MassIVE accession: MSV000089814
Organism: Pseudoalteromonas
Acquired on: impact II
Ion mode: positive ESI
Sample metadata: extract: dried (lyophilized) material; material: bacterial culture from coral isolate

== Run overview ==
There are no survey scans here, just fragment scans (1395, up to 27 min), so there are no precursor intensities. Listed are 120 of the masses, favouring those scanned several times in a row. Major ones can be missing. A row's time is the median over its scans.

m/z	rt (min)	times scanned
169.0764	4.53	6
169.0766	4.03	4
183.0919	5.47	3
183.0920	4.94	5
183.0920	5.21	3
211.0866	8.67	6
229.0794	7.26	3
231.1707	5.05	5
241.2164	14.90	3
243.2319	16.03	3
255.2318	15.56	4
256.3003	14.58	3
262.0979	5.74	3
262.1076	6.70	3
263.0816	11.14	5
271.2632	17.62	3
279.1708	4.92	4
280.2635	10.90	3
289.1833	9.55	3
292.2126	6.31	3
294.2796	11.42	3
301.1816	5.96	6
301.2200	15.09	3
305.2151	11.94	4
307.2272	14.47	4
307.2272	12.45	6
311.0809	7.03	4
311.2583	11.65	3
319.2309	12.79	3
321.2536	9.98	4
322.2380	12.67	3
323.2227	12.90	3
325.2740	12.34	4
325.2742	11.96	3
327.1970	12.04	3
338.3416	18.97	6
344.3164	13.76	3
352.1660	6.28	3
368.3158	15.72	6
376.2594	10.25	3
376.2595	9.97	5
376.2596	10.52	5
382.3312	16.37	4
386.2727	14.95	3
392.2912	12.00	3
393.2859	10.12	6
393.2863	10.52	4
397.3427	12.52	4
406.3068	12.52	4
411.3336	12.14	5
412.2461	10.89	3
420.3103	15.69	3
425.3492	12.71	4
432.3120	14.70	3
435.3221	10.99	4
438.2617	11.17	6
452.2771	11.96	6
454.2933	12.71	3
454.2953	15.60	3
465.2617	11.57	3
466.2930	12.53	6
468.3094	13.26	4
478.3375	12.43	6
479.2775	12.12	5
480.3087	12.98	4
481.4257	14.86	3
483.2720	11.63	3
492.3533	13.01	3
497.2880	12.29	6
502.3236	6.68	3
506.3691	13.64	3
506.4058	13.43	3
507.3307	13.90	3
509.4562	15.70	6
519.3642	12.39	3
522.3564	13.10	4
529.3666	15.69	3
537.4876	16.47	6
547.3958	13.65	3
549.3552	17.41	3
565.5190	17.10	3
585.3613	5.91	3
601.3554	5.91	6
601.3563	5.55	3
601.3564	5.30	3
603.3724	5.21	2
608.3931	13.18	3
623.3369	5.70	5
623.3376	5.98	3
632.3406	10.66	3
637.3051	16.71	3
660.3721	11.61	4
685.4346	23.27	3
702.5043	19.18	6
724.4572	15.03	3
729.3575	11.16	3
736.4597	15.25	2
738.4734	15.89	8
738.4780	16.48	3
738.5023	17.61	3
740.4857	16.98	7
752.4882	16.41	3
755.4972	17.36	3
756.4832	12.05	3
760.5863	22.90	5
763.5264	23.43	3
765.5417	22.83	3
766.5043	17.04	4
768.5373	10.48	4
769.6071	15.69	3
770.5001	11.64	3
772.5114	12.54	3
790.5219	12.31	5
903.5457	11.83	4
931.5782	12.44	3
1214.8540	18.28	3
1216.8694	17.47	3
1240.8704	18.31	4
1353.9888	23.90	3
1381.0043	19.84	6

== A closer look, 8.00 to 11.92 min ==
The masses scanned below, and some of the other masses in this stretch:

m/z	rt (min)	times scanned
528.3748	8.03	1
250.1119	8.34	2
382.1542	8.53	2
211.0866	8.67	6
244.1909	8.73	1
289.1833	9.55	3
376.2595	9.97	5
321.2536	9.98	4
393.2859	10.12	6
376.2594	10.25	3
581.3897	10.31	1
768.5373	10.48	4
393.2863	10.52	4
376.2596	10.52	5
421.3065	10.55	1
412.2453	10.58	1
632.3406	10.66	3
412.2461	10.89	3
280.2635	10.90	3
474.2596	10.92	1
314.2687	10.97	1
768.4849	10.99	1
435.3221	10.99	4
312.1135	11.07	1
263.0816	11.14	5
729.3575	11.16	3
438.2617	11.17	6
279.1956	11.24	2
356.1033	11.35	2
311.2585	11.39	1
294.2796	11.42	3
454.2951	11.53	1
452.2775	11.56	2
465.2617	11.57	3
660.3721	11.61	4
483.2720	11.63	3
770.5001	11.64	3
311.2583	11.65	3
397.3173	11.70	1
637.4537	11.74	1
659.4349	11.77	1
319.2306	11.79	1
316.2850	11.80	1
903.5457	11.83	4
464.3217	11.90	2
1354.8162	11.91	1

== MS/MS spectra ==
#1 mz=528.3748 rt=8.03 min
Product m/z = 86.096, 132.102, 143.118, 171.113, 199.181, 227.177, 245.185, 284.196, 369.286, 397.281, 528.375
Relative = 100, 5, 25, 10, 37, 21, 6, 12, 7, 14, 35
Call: Tentatively CC(C)CC(N)C(=O)NC(C(=O)NC(C)C(=O)NC(CC(C)C)C(=O)NC(CC(C)C)C(=O)O)C(C)C or a related isomer (C26H49N5O6, [M+H]+).
Fragment ions: 86.096 C5H12N+ | 132.102 C6H14NO2+ | 143.118 C7H15N2O+ | 171.113 C8H15N2O2+ | 199.181 C11H23N2O+ | 227.177 C12H23N2O2+ | 245.185 C12H25N2O3+ | 284.196 C14H26N3O3+ | 369.286 C19H37N4O3+ | 397.281 C20H37N4O4+ | 528.375 C26H50N5O6+ precursor

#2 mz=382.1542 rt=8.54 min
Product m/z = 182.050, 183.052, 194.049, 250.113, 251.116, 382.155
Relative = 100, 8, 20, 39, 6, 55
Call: Likely CSc1nc(NCC=C(C)C)c2ncn(C3OC(CO)C(O)C3O)c2n1 (C16H23N5O4S, [M+H]+).
Fragment ions: 250.113 C11H16N5S+ from *n1cnc2c(NCC=C(C)C)nc(SC)nc21 | 382.155 C16H24N5O4S+ precursor
Possible structures for C16H23N5O4S [M+H]+ (probability): CSc1nc(NCC=C(C)C)c2ncn(C3OC(CO)C(O)C3O)c2n1 (0.77) | none of these (0.23)

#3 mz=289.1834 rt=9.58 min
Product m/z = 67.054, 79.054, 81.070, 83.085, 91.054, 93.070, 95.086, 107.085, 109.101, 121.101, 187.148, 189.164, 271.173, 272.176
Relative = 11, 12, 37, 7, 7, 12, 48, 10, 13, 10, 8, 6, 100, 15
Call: Likely formula C15H28O3S ([M+H]+, ion C15H29O3S+).
Fragment ions: 67.054 C5H7+ | 79.054 C6H7+ | 81.070 C6H9+ | 83.085 C6H11+ | 91.054 C7H7+ | 93.070 C7H9+ | 95.086 C7H11+ | 107.085 C8H11+ | 109.101 C8H13+ | 121.101 C9H13+ | 187.148 C14H19+ | 189.164 C14H21+ | 271.173 C15H27O2S+ loss of H2O

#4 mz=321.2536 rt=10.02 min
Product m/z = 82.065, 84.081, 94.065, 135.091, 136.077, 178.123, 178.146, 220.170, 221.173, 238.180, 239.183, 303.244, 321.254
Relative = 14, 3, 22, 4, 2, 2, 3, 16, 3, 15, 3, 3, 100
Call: Tentative composition C19H33N2O2+.
Fragment ions: 82.065 C5H8N+ | 84.081 C5H10N+ | 94.065 C6H8N+ | 135.091 C8H11N2+ | 136.077 C8H10NO+ | 178.123 C11H16NO+ | 178.146 C11H18N2+• | 220.170 C14H22NO+ | 238.180 C14H24NO2+ loss of C5H9N | 303.244 C19H31N2O+ loss of H2O | 321.254 C19H33N2O2+ precursor

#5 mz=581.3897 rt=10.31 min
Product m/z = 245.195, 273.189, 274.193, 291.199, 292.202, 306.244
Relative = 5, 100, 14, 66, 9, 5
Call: Tentative composition C30H61O6S2+.
Fragment ions: 245.195 C14H29OS+ | 273.189 C15H29O2S+ | 291.199 C15H31O3S+

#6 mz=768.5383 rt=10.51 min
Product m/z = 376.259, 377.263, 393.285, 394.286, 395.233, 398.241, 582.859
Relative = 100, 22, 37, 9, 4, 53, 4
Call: Tentatively CC(C)(C)C(=O)Nc1cc(NC(=O)C(C)(C)C)cc(NC(=O)C(C)(C)C)c1 (C21H33N3O3, [2M+NH4]+). Likely class: Benzene and substituted derivatives. Another ion of the same compound would help confirm this.
Fragment ions: 376.259 C21H34N3O3+ | 393.285 C21H37N4O3+ | 395.233 C24H31N2O3+

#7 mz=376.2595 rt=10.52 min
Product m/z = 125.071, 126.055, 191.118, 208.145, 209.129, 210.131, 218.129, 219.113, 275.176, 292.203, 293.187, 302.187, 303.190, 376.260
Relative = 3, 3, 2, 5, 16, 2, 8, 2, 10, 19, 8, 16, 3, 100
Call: Comes out with scan 6, and the two masses fit one molecule, C21H33N3O3, as [2M+NH4]+ there and [M+H]+ here. Likely CC(C)(C)C(=O)Nc1cc(NC(=O)C(C)(C)C)cc(NC(=O)C(C)(C)C)c1 (C21H33N3O3, [M+H]+). Likely class: Benzene and substituted derivatives.
Fragment ions: 125.071 C6H9N2O+ | 126.055 C6H8NO2+ | 191.118 C11H15N2O+ | 208.145 C11H18N3O+ | 209.129 C11H17N2O2+ | 218.129 C12H16N3O+ | 219.113 C12H15N2O2+ | 275.176 C16H23N2O2+ from *c1cc(NC(=O)C(C)(C)C)cc(NC(=O)C(C)(C)C)c1 | 292.203 C16H26N3O2+ from *Nc1cc(NC(=O)C(C)(C)C)cc(NC(=O)C(C)(C)C)c1 | 293.187 C16H25N2O3+ loss of C5H9N | 302.187 C17H24N3O2+ loss of C4H10O | 376.260 C21H34N3O3+ precursor
Possible structures for C21H33N3O3 [M+H]+ (probability): CC(C)(C)C(=O)Nc1cc(NC(=O)C(C)(C)C)cc(NC(=O)C(C)(C)C)c1 (0.71) | none of these (0.29)

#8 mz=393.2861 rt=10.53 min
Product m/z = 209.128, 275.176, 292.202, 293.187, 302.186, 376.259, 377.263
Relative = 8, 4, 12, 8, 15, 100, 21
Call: Elutes with scan 7, and together they fit one molecule, C21H33N3O3, as [M+H]+ there and [M+NH4]+ here. The ion is then C21H37N4O3+.
Fragment ions: 209.128 C11H17N2O2+ | 275.176 C16H23N2O2+ | 292.202 C16H26N3O2+ | 293.187 C16H25N2O3+ | 302.186 C19H26O3+• | 376.259 C21H34N3O3+ loss of NH3

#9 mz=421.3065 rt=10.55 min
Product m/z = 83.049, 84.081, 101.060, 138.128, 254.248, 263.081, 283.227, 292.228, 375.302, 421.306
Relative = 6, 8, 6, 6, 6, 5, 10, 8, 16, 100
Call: Tentative composition C24H41N2O4+.
Fragment ions: 83.049 C5H7O+ | 84.081 C5H10N+ | 101.060 C5H9O2+ | 138.128 C9H16N+ | 254.248 C16H32NO+ | 283.227 C17H31O3+ | 292.228 C18H30NO2+ | 375.302 C23H39N2O2+ loss of CH2O2 | 421.306 C24H41N2O4+ precursor

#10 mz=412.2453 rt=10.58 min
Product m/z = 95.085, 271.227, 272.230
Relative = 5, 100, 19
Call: Ion formula C18H39NO7P+; adduct and structure open. Likely class: Glycerophospholipids.
Fragment ions: 95.085 C7H11+ | 271.227 C16H31O3+

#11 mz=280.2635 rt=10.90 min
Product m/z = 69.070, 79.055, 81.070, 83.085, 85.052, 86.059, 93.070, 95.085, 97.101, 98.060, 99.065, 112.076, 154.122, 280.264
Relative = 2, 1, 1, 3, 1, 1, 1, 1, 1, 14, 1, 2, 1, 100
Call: Ion formula C18H34NO+; adduct and structure open.
Fragment ions: 69.070 C5H9+ | 79.055 C6H7+ | 81.070 C6H9+ | 83.085 C6H11+ | 86.059 C4H8NO+ | 93.070 C7H9+ | 95.085 C7H11+ | 97.101 C7H13+ | 98.060 C5H8NO+ | 112.076 C6H10NO+ | 154.122 C9H16NO+ | 280.264 C18H34NO+ precursor
Possible structures for C18H33NO [M+H]+ (probability): CCCCCCC=CCCCCCCCC1=NCCO1 (in silico) (0.15) | none of these (0.85)

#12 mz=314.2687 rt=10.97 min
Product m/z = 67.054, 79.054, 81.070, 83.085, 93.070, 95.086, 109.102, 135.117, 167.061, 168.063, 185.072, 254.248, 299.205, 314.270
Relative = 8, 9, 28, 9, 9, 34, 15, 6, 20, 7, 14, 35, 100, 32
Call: Tentative composition C18H36NO3+.

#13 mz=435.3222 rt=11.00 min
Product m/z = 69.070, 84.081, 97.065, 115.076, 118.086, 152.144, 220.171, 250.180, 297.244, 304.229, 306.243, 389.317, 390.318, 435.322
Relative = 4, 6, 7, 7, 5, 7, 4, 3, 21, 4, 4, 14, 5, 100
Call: Tentative composition C25H43N2O4+.
Fragment ions: 69.070 C5H9+ | 84.081 C5H10N+ | 97.065 C6H9O+ | 115.076 C6H11O2+ | 118.086 C5H12NO2+ | 152.144 C10H18N+ | 220.171 C14H22NO+ | 250.180 C15H24NO2+ | 297.244 C18H33O3+ | 304.229 C19H30NO2+ | 306.243 C19H32NO2+ | 389.317 C24H41N2O2+ loss of CH2O2 | 435.322 C25H43N2O4+ precursor

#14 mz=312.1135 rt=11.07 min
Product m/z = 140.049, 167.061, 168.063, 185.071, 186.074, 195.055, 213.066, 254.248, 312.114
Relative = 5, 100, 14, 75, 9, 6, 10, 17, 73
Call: Likely formula C20H13N3O ([M+H]+, ion C20H14N3O+).
Fragment ions: 140.049 C10H6N+ | 167.061 C11H7N2+ | 185.071 C11H9N2O+ | 195.055 C12H7N2O+ | 312.114 C20H14N3O+ precursor
Possible structures for C20H13N3O [M+H]+ (probability): (1H-Indol-3-yl)(9H-pyrido[3,4-b]indol-1-yl)methanone, O=C(c1c[nH]c2ccccc12)c1nccc2c1[nH]c1ccccc12 (0.50) | Marinoquinoline F, O=C(c1c[nH]c2ccccc12)c1nc2ccccc2c2cc[nH]c12 (0.12) | none of these (0.38)

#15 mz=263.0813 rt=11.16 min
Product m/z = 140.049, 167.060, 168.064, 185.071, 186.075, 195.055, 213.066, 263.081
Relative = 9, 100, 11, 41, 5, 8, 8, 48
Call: Tentatively furan-2-yl(9H-pyrido[3,4-b]indol-1-yl)methanone, O=C(c1ccco1)c1nccc2c1[nH]c1ccccc12 (C16H10N2O2, [M+H]+).
Fragment ions: 140.049 C10H6N+ | 167.060 C11H7N2+ loss of C5H4O2 | 195.055 C12H7N2O+ loss of C4H4O | 213.066 C12H9N2O2+ loss of C4H2 | 263.081 C16H11N2O2+ precursor
Possible structures for C16H10N2O2 [M+H]+ (probability): furan-2-yl(9H-pyrido[3,4-b]indol-1-yl)methanone, O=C(c1ccco1)c1nccc2c1[nH]c1ccccc12 (0.66) | furan-2-yl(pyrrolo[1,2-a]quinoxalin-4-yl)methanone, O=C(c1ccco1)c1nc2ccccc2n2cccc12 (0.03) | none of these (0.31)

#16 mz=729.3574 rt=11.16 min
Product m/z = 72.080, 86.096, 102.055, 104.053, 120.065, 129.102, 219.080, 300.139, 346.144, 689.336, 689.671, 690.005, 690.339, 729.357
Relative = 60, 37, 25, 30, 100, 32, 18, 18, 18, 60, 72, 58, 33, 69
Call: By mass alone: 120.065 C4H10NO3+, 102.055 C4H8NO2+, 86.096 C5H12N+, 72.080 C4H10N+.

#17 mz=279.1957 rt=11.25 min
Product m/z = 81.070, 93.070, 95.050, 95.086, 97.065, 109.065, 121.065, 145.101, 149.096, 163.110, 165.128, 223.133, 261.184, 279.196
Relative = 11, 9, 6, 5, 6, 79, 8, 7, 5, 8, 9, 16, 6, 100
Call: Ion formula C17H27O3+; adduct and structure open.
Fragment ions: 81.070 C6H9+ | 93.070 C7H9+ | 95.050 C6H7O+ | 95.086 C7H11+ | 97.065 C6H9O+ | 109.065 C7H9O+ | 121.065 C8H9O+ | 145.101 C11H13+ | 149.096 C10H13O+ | 165.128 C11H17O+ | 223.133 C13H19O3+ loss of C4H8 | 261.184 C17H25O2+ loss of H2O | 279.196 C17H27O3+ precursor

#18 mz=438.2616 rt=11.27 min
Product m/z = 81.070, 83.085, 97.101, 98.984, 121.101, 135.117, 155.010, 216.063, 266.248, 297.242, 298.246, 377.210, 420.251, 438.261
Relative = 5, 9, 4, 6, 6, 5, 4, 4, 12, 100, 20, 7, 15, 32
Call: Fragments are those of a lysophosphatidylethanolamine. Mass fits LPE 15:1, C20H40NO7P, as [M+H]+. The chain is known only by its carbons and double bonds.
Fragment ions: 81.070 C6H9+ | 83.085 C6H11+ | 97.101 C7H13+ | 98.984 H4O4P+ | 121.101 C9H13+ | 135.117 C10H15+ | 155.010 C3H8O5P+ | 216.063 C5H15NO6P+ | 266.248 C17H32NO+ | 297.242 C18H33O3+ | 377.210 C18H34O6P+ loss of C2H7NO | 420.251 C20H39NO6P+ loss of H2O | 438.261 C20H41NO7P+ precursor

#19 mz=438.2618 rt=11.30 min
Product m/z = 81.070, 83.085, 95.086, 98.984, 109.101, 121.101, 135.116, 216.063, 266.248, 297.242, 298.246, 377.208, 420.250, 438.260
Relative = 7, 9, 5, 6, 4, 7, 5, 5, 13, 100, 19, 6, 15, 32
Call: LPE 15:1, C20H40NO7P, [M+H]+; lysophosphatidylethanolamine by its class-specific fragments.
Fragment ions: 81.070 C6H9+ | 83.085 C6H11+ | 95.086 C7H11+ | 98.984 H4O4P+ | 109.101 C8H13+ | 121.101 C9H13+ | 135.116 C10H15+ | 216.063 C5H15NO6P+ | 266.248 C17H32NO+ | 297.242 C18H33O3+ | 377.208 C18H34O6P+ loss of C2H7NO | 420.250 C20H39NO6P+ loss of H2O | 438.260 C20H41NO7P+ precursor

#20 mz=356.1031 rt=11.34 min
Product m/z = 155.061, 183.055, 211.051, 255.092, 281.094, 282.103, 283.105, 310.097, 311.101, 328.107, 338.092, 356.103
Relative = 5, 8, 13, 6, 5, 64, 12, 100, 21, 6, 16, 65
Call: Likely formula C21H13N3O3 ([M+H]+, ion C21H14N3O3+).
Fragment ions: 155.061 C10H7N2+ | 183.055 C11H7N2O+ | 211.051 C12H7N2O2+ | 255.092 C18H11N2+ | 282.103 C19H12N3+ loss of C2H2O3 | 310.097 C20H12N3O+ loss of CH2O2 | 328.107 C20H14N3O2+ loss of CO | 338.092 C21H12N3O2+ loss of H2O | 356.103 C21H14N3O3+ precursor
Possible structures for C21H13N3O3 [M+H]+ (probability): Pityriacitrin B, O=C(O)c1cc2c([nH]c3ccccc32)c(C(=O)c2c[nH]c3ccccc23)n1 (0.43) | O=C(O)c1cc2c([nH]c3ccccc32)c(=O)c(-c2c[nH]c3ccccc23)n1 (0.10) | none of these (0.47)

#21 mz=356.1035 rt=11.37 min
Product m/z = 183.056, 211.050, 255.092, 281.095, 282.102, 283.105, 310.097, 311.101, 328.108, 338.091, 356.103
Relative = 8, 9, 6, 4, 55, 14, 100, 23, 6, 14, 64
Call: Likely formula C21H13N3O3 ([M+H]+, ion C21H14N3O3+).
Fragment ions: 183.056 C11H7N2O+ | 211.050 C12H7N2O2+ | 255.092 C18H11N2+ | 282.102 C19H12N3+ loss of C2H2O3 | 310.097 C20H12N3O+ loss of CH2O2 | 328.108 C20H14N3O2+ loss of CO | 338.091 C21H12N3O2+ loss of H2O | 356.103 C21H14N3O3+ precursor
Possible structures for C21H13N3O3 [M+H]+ (probability): Pityriacitrin B, O=C(O)c1cc2c([nH]c3ccccc32)c(C(=O)c2c[nH]c3ccccc23)n1 (0.43) | O=C(O)c1cc2c([nH]c3ccccc32)c(=O)c(-c2c[nH]c3ccccc23)n1 (0.10) | none of these (0.47)

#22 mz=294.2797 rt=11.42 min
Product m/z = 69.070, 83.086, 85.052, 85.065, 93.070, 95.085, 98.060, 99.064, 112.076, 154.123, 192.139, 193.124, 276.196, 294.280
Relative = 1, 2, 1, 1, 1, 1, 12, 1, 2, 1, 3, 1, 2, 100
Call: Ion formula C19H36NO+; adduct and structure open.
Fragment ions: 69.070 C5H9+ | 83.086 C6H11+ | 85.065 C5H9O+ | 93.070 C7H9+ | 95.085 C7H11+ | 98.060 C5H8NO+ | 112.076 C6H10NO+ | 154.123 C9H16NO+ | 294.280 C19H36NO+ precursor

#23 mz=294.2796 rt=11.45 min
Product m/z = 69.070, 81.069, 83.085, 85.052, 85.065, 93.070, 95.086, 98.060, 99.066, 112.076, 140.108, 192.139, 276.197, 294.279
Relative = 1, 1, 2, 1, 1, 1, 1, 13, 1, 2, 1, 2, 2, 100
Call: Ion formula C19H36NO+; adduct and structure open.
Fragment ions: 69.070 C5H9+ | 81.069 C6H9+ | 83.085 C6H11+ | 85.065 C5H9O+ | 93.070 C7H9+ | 95.086 C7H11+ | 98.060 C5H8NO+ | 112.076 C6H10NO+ | 140.108 C8H14NO+ | 294.279 C19H36NO+ precursor

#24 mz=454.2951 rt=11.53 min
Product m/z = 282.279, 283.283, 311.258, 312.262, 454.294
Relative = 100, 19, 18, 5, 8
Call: Ranked ion formulas (unconfirmed): C28H40NO4+, score 0.44.

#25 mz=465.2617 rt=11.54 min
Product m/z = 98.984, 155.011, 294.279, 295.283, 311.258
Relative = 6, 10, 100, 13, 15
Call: Ion formula C22H42O8P+; adduct and structure open. Another ion of the same compound would help confirm this.

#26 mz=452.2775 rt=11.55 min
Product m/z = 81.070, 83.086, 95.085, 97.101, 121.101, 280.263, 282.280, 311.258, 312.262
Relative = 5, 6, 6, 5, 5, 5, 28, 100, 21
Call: Lipid: LPE 16:1 (C21H42NO7P, [M+H]+).
Fragment ions: 81.070 C6H9+ | 83.086 C6H11+ | 95.085 C7H11+ | 97.101 C7H13+ | 121.101 C9H13+ | 280.263 C18H34NO+ | 282.280 C18H36NO+ | 311.258 C19H35O3+

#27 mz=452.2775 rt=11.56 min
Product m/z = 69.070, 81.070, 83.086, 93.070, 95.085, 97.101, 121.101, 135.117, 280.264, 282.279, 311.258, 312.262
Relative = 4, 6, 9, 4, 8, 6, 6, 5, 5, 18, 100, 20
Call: Lipid: LPE 16:1 (C21H42NO7P, [M+H]+).
Fragment ions: 69.070 C5H9+ | 81.070 C6H9+ | 83.086 C6H11+ | 93.070 C7H9+ | 95.085 C7H11+ | 97.101 C7H13+ | 121.101 C9H13+ | 135.117 C10H15+ | 280.264 C18H34NO+ | 282.279 C18H36NO+ | 311.258 C19H35O3+

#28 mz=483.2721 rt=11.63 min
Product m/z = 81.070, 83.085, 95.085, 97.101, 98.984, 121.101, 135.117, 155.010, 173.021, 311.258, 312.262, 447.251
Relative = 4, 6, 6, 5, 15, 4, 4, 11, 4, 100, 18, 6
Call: Likely formula C22H43O9P ([M+H]+, ion C22H44O9P+). Likely class: Glycerophospholipids.
Fragment ions: 81.070 C6H9+ | 83.085 C6H11+ | 95.085 C7H11+ | 97.101 C7H13+ | 98.984 H4O4P+ | 121.101 C9H13+ | 135.117 C10H15+ | 155.010 C3H8O5P+ | 173.021 C3H10O6P+ | 311.258 C19H35O3+ | 447.251 C22H40O7P+ loss of 2 H2O

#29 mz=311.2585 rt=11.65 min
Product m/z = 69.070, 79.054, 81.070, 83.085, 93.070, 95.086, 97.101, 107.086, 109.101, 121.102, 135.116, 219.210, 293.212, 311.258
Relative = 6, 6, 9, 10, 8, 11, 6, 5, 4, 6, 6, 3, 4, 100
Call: Ion formula C19H35O3+; adduct and structure open. Likely class: Glycerolipids.
Fragment ions: 69.070 C5H9+ | 79.054 C6H7+ | 81.070 C6H9+ | 83.085 C6H11+ | 93.070 C7H9+ | 95.086 C7H11+ | 97.101 C7H13+ | 107.086 C8H11+ | 109.101 C8H13+ | 121.102 C9H13+ | 135.116 C10H15+ | 219.210 C16H27+ loss of C3H8O3 | 311.258 C19H35O3+ precursor

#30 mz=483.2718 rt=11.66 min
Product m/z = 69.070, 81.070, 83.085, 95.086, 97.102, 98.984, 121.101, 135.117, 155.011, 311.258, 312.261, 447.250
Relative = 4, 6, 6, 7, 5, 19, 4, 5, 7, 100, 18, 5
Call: Likely formula C22H43O9P ([M+H]+, ion C22H44O9P+). Likely class: Glycerophospholipids.
Fragment ions: 69.070 C5H9+ | 81.070 C6H9+ | 83.085 C6H11+ | 95.086 C7H11+ | 97.102 C7H13+ | 98.984 H4O4P+ | 121.101 C9H13+ | 135.117 C10H15+ | 155.011 C3H8O5P+ | 311.258 C19H35O3+ | 447.250 C22H40O7P+ loss of 2 H2O

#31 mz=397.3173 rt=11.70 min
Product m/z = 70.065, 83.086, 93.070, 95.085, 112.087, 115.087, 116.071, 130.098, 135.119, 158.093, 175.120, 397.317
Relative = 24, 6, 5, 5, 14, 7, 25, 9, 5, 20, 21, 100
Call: Likely formula C21H40N4O3 ([M+H]+, ion C21H41N4O3+). Likely class: Carboxylic acids and derivatives.
Fragment ions: 70.065 C4H8N+ | 83.086 C6H11+ | 93.070 C7H9+ | 95.085 C7H11+ | 112.087 C5H10N3+ | 115.087 C5H11N2O+ | 116.071 C5H10NO2+ | 130.098 C5H12N3O+ | 158.093 C6H12N3O2+ | 175.120 C6H15N4O2+ | 397.317 C21H41N4O3+ precursor

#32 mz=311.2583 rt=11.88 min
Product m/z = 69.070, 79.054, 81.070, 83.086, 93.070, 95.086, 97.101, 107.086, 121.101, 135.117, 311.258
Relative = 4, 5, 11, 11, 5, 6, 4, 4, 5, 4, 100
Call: Ion formula C19H35O3+; adduct and structure open. Likely class: Glycerolipids. May be an in-source fragment.
Fragment ions: 69.070 C5H9+ | 79.054 C6H7+ | 81.070 C6H9+ | 83.086 C6H11+ | 93.070 C7H9+ | 95.086 C7H11+ | 97.101 C7H13+ | 107.086 C8H11+ | 121.101 C9H13+ | 135.117 C10H15+ | 311.258 C19H35O3+ precursor

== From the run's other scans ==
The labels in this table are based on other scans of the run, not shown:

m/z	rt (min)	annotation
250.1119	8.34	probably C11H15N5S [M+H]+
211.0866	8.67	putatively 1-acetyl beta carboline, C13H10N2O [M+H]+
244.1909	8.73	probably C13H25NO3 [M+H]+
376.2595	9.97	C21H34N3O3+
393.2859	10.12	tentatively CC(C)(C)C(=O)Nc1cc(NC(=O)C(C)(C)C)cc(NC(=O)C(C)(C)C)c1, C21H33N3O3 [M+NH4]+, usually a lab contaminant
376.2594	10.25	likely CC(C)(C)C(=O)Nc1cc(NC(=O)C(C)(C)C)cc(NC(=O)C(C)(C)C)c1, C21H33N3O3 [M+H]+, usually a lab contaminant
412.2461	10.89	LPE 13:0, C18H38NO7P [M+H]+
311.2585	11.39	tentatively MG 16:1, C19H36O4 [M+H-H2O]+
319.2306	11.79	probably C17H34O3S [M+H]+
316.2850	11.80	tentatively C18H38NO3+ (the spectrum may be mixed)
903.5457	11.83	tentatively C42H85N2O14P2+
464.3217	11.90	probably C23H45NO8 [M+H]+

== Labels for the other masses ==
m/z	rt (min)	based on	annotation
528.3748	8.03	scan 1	tentatively CC(C)CC(N)C(=O)NC(C(=O)NC(C)C(=O)NC(CC(C)C)C(=O)NC(CC(C)C)C(=O)O)C(C)C or an isomer, C26H49N5O6 [M+H]+
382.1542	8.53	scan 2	likely CSc1nc(NCC=C(C)C)c2ncn(C3OC(CO)C(O)C3O)c2n1, C16H23N5O4S [M+H]+
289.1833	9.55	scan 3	probably C15H28O3S [M+H]+
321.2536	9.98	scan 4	tentatively C19H33N2O2+
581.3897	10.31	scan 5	tentatively C30H61O6S2+
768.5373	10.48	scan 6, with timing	probably [2M+NH4]+ of the molecule that gives 376.2596 (C21H33N3O3), usually a lab contaminant
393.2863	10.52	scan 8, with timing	probably [M+NH4]+ of the molecule that gives 376.2596 (C21H33N3O3), usually a lab contaminant
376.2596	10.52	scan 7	likely CC(C)(C)C(=O)Nc1cc(NC(=O)C(C)(C)C)cc(NC(=O)C(C)(C)C)c1, C21H33N3O3 [M+H]+, usually a lab contaminant
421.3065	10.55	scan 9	tentatively C24H41N2O4+
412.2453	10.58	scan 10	C18H39NO7P+
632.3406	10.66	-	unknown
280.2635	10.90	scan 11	C18H34NO+
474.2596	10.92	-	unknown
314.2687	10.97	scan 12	tentatively C18H36NO3+
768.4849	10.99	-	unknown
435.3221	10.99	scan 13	tentatively C25H43N2O4+
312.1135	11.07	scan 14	probably C20H13N3O [M+H]+
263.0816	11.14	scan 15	tentatively furan-2-yl(9H-pyrido[3,4-b]indol-1-yl)methanone, C16H10N2O2 [M+H]+
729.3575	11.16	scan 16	unknown
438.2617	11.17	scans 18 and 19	LPE 15:1, C20H40NO7P [M+H]+
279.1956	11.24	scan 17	C17H27O3+
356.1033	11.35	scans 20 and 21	probably C21H13N3O3 [M+H]+
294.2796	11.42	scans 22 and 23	C19H36NO+
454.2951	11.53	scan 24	unknown
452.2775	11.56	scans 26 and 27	LPE 16:1, C21H42NO7P [M+H]+
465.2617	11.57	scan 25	probably C22H42O8P+
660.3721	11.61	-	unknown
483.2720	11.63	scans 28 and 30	probably C22H43O9P [M+H]+
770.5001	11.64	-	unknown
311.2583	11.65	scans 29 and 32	C19H35O3+
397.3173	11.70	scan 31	probably C21H40N4O3 [M+H]+
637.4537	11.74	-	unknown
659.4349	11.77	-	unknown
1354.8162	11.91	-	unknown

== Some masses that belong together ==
- At 10.52 min, 3 masses probably come from one molecule, likely CC(C)(C)C(=O)Nc1cc(NC(=O)C(C)(C)C)cc(NC(=O)C(C)(C)C)c1 (C21H33N3O3), usually a lab contaminant: 376.2596 [M+H]+, 393.2863 [M+NH4]+ and 768.5373 [2M+NH4]+.